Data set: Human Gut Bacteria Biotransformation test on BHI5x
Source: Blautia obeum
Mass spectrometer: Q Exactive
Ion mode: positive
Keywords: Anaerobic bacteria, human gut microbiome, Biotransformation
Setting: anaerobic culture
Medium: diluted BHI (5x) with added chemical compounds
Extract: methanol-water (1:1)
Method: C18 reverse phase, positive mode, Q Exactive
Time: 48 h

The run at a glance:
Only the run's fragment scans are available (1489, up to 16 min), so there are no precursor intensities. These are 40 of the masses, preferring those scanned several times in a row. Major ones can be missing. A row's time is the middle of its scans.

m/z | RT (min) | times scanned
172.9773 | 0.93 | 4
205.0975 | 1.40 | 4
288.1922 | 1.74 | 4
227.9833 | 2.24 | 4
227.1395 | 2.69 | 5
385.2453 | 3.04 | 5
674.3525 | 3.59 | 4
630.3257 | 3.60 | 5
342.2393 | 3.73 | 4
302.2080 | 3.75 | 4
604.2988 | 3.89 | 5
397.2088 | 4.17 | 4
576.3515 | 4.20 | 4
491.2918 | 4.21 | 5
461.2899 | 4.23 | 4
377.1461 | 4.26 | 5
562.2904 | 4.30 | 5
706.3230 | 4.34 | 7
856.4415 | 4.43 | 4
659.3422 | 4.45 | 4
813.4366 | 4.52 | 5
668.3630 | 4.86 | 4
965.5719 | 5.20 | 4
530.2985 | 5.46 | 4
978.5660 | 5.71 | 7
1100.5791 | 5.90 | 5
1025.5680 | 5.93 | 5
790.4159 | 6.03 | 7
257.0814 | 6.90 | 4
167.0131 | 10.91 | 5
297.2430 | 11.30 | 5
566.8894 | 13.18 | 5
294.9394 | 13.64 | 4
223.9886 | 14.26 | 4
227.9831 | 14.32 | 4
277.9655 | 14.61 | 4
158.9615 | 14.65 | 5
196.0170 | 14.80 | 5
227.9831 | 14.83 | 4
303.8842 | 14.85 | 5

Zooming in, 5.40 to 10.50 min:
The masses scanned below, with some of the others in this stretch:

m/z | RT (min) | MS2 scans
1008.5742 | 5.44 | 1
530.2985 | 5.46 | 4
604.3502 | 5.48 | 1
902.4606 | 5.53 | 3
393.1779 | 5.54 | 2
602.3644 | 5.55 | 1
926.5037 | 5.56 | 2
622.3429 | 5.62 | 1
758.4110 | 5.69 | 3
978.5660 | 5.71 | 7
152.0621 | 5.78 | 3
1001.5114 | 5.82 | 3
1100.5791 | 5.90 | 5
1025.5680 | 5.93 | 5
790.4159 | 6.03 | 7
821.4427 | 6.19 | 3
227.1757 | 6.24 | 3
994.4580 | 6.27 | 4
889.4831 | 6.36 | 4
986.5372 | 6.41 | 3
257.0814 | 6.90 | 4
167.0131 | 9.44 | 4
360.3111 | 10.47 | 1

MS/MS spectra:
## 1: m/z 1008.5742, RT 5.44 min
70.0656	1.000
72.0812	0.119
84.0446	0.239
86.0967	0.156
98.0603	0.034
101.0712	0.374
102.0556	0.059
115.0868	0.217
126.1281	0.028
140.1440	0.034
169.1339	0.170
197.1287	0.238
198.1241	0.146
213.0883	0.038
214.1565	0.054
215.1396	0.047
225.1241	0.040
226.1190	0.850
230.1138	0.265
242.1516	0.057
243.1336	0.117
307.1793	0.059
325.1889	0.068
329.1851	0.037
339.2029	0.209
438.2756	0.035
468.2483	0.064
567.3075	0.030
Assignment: Best ion formula, uncertain: C46H78N11O14+. (p = 0.89).
Fragment ions:
  m/z 70.0656 C4H8N+
  m/z 72.0812 C4H10N+
  m/z 84.0446 C4H6NO+
  m/z 86.0967 C5H12N+
  m/z 101.0712 C4H9N2O+
  m/z 102.0556 C4H8NO2+
  m/z 115.0868 C5H11N2O+
  m/z 169.1339 C9H17N2O+
  m/z 197.1287 C10H17N2O2+
  m/z 198.1241 C9H16N3O2+
  m/z 215.1396 C10H19N2O3+
  m/z 225.1241 C11H17N2O3+
  m/z 226.1190 C10H16N3O3+
  m/z 230.1138 C9H16N3O4+
  m/z 243.1336 C11H19N2O4+
  m/z 325.1889 C16H21N8+
  m/z 468.2483 C22H30N9O3+

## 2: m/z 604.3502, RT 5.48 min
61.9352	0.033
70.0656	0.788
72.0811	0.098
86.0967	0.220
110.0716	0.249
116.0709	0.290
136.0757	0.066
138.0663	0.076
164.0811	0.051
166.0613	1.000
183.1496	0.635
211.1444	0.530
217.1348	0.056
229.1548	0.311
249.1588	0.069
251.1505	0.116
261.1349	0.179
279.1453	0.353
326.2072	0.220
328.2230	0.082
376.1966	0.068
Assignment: Small ions: 138.0663 C6H8N3O+, 136.0757 C8H10NO+, 116.0709 C5H10NO2+, 110.0716 C5H8N3+, 86.0967 C5H12N+, 72.0811 C4H10N+, 70.0656 C4H8N+. Commonly read as 110.0716 (histidine immonium), 86.0967 (leucine or isoleucine immonium), 70.0656 (proline immonium), though other structures fit. Tentative formulas, best first: C34H46N5O5+, score 0.15. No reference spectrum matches.

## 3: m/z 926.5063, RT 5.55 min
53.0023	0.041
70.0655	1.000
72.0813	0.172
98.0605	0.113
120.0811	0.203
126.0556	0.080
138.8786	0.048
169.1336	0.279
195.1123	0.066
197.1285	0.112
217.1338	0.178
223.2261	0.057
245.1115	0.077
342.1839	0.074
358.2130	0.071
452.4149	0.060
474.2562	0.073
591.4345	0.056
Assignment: Small ions: 169.1336 C9H17N2O+, 126.0556 C6H8NO2+, 120.0811 C8H10N+, 98.0605 C5H8NO+, 72.0813 C4H10N+, 70.0655 C4H8N+. Commonly read as 120.0811 (phenylalanine immonium), 70.0655 (proline immonium), though other structures fit. Formula: undetermined. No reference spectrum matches.

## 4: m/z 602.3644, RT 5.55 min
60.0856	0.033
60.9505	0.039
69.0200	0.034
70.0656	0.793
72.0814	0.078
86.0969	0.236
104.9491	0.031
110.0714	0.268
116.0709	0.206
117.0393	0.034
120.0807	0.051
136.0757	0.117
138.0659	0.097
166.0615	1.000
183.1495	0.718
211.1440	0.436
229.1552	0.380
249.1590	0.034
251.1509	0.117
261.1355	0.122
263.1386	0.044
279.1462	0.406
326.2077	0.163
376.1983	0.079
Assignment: Small ions: 138.0659 C6H8N3O+, 136.0757 C8H10NO+, 120.0807 C8H10N+, 116.0709 C5H10NO2+, 110.0714 C5H8N3+, 86.0969 C5H12N+, 72.0814 C4H10N+, 70.0656 C4H8N+. Commonly read as 110.0714 (histidine immonium), 86.0969 (leucine or isoleucine immonium), 70.0656 (proline immonium), though other structures fit. Formula: undetermined. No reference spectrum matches.

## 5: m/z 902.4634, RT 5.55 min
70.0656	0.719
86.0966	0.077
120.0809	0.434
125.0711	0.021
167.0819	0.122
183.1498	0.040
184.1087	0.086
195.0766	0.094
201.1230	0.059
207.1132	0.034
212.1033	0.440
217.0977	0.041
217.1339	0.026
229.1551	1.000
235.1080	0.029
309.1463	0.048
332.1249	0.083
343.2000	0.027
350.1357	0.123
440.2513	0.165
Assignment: Tentatively CCC(C)C(NC(=O)C1CCCN1C(=O)C(CC(N)=O)NC(=O)C1CCCN1C(=O)C(NC(=O)C(CC(=O)O)NC(=O)C(CO)NC(=O)C(N)Cc1ccccc1)C(C)CC)C(=O)O or a related isomer (C42H63N9O13, [M+H]+). (p = 0.51). Likely class: Peptidomimetics.
Fragment ions:
  m/z 70.0656 C4H8N+
  m/z 86.0966 C5H12N+
  m/z 120.0809 C8H10N+
  m/z 167.0819 C8H11N2O2+
  m/z 183.1498 C10H19N2O+
  m/z 184.1087 C8H14N3O2+
  m/z 195.0766 C9H11N2O3+
  m/z 201.1230 C9H17N2O3+
  m/z 212.1033 C9H14N3O3+
  m/z 217.0977 C12H13N2O2+
  m/z 229.1551 C11H21N2O3+
  m/z 309.1463 C16H17N6O+
Structure candidates for C42H63N9O13 [M+H]+, most likely first:
  CCC(C)C(NC(=O)C1CCCN1C(=O)C(CC(N)=O)NC(=O)C1CCCN1C(=O)C(NC(=O)C(CC(=O)O)NC(=O)C(CO)NC(=O)C(N)Cc1ccccc1)C(C)CC)C(=O)O 28%
  CCC(C)C(NC(=O)C(CC(=O)O)NC(=O)C(CO)NC(=O)C(N)Cc1ccccc1)C(=O)N1CCCC1C(=O)NC(CC(N)=O)C(=O)N1CCCC1C(=O)NC(CC(C)C)C(=O)O (in silico) 3%
  none of these 69%

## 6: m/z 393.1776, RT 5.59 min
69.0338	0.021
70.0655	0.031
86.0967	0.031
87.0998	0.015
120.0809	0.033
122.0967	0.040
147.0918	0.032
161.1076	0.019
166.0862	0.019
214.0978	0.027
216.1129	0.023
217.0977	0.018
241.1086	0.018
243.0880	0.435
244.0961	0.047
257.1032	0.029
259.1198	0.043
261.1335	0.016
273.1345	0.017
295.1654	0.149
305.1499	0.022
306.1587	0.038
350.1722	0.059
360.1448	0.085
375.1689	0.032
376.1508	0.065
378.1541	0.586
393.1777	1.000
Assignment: Likely Cc1cc2c(cc1C)N(CC(O)C(O)C(O)CO)c1[nH]c(=O)[nH]c(=O)c1N2C (C18H24N4O6, [M+H]+). (p = 0.72).
Fragment ions:
  m/z 70.0655 C4H8N+
  m/z 86.0967 C5H12N+
  m/z 120.0809 C8H10N+
  m/z 122.0967 C8H12N+
  m/z 147.0918 C9H11N2+
  m/z 214.0978 C12H12N3O+ (C6H13NO5 lost)
  m/z 243.0880 C12H11N4O2+ (C6H14O4 lost)
  m/z 259.1198 C13H15N4O2+ (*N1c2cc(C)c(C)cc2N(C)c2c1[nH]c(=O)[nH]c2=O)
  m/z 295.1654 C15H23N2O4+ (C3H2N2O2 lost)
  m/z 350.1722 C17H24N3O5+ (HNCO lost)
  m/z 376.1508 C18H22N3O6+ (NH3 lost)
  m/z 378.1541 C17H22N4O6+•
  m/z 393.1777 C18H25N4O6+ precursor
Structure candidates for C18H24N4O6 [M+H]+, most likely first:
  Cc1cc2c(cc1C)N(CC(O)C(O)C(O)CO)c1[nH]c(=O)[nH]c(=O)c1N2C 72%
  none of these 28%

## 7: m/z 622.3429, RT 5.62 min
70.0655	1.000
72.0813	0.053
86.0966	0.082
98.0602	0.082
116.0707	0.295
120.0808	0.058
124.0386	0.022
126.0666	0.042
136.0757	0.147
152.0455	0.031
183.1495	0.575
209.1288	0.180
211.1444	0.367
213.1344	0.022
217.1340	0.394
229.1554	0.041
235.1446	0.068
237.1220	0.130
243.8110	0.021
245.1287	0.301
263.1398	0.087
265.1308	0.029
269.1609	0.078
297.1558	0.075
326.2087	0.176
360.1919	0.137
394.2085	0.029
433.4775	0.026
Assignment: Small ions: 136.0757 C8H10NO+, 120.0808 C8H10N+, 116.0707 C5H10NO2+, 98.0602 C5H8NO+, 86.0966 C5H12N+, 72.0813 C4H10N+, 70.0655 C4H8N+. Commonly read as 70.0655 (proline immonium), though other structures fit. Formula: undetermined. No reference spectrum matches.

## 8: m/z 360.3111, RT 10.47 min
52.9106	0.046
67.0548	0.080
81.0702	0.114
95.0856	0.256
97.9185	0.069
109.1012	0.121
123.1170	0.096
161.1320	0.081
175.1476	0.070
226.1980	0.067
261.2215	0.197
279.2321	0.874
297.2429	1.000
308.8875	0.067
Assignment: Ion C20H42NO4+, likely [M+NH4]+ of C20H38O4; structure open. (p = 0.86).
Fragment ions:
  m/z 67.0548 C5H7+
  m/z 81.0702 C6H9+
  m/z 95.0856 C7H11+
  m/z 109.1012 C8H13+
  m/z 123.1170 C9H15+
  m/z 161.1320 C12H17+
  m/z 175.1476 C13H19+
  m/z 261.2215 C18H29O+
  m/z 279.2321 C18H31O2+
  m/z 297.2429 C18H33O3+

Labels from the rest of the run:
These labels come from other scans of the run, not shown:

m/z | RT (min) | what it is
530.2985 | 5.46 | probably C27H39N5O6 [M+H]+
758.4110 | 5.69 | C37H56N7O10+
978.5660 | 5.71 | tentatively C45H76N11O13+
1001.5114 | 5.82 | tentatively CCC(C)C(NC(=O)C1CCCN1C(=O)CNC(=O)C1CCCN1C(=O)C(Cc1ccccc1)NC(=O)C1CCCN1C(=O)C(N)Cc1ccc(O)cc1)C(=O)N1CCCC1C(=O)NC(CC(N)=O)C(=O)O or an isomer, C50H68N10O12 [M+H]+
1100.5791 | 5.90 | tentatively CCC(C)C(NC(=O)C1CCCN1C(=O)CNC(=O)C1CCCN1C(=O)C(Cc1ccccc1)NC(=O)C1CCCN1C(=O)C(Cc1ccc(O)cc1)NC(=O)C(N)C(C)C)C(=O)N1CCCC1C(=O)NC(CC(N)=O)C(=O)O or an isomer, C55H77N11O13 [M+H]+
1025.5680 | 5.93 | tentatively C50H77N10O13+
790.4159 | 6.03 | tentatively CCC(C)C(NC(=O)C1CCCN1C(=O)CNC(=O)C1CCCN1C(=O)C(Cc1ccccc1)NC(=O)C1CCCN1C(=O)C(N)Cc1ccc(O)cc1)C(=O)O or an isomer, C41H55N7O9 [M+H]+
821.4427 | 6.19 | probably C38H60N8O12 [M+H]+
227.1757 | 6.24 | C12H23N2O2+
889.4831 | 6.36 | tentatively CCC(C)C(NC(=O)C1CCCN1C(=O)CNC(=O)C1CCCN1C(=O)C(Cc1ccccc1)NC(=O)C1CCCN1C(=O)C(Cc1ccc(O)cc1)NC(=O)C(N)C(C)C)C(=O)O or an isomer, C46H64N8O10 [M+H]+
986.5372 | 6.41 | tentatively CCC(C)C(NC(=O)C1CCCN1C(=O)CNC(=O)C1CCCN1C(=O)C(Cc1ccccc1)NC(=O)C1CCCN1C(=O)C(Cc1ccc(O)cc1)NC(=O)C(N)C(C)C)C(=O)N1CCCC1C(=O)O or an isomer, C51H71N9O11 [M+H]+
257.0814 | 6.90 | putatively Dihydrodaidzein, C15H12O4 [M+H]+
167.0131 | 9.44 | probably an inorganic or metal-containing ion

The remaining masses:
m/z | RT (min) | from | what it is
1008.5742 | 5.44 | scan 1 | tentatively C46H78N11O14+
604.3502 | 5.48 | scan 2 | unknown
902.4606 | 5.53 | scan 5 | tentatively CCC(C)C(NC(=O)C1CCCN1C(=O)C(CC(N)=O)NC(=O)C1CCCN1C(=O)C(NC(=O)C(CC(=O)O)NC(=O)C(CO)NC(=O)C(N)Cc1ccccc1)C(C)CC)C(=O)O or an isomer, C42H63N9O13 [M+H]+
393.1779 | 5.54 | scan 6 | likely Cc1cc2c(cc1C)N(CC(O)C(O)C(O)CO)c1[nH]c(=O)[nH]c(=O)c1N2C, C18H24N4O6 [M+H]+
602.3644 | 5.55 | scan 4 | unknown
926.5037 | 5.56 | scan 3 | unknown
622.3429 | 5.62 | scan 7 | unknown
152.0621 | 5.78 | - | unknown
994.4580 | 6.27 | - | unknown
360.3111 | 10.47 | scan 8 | probably C20H38O4 [M+NH4]+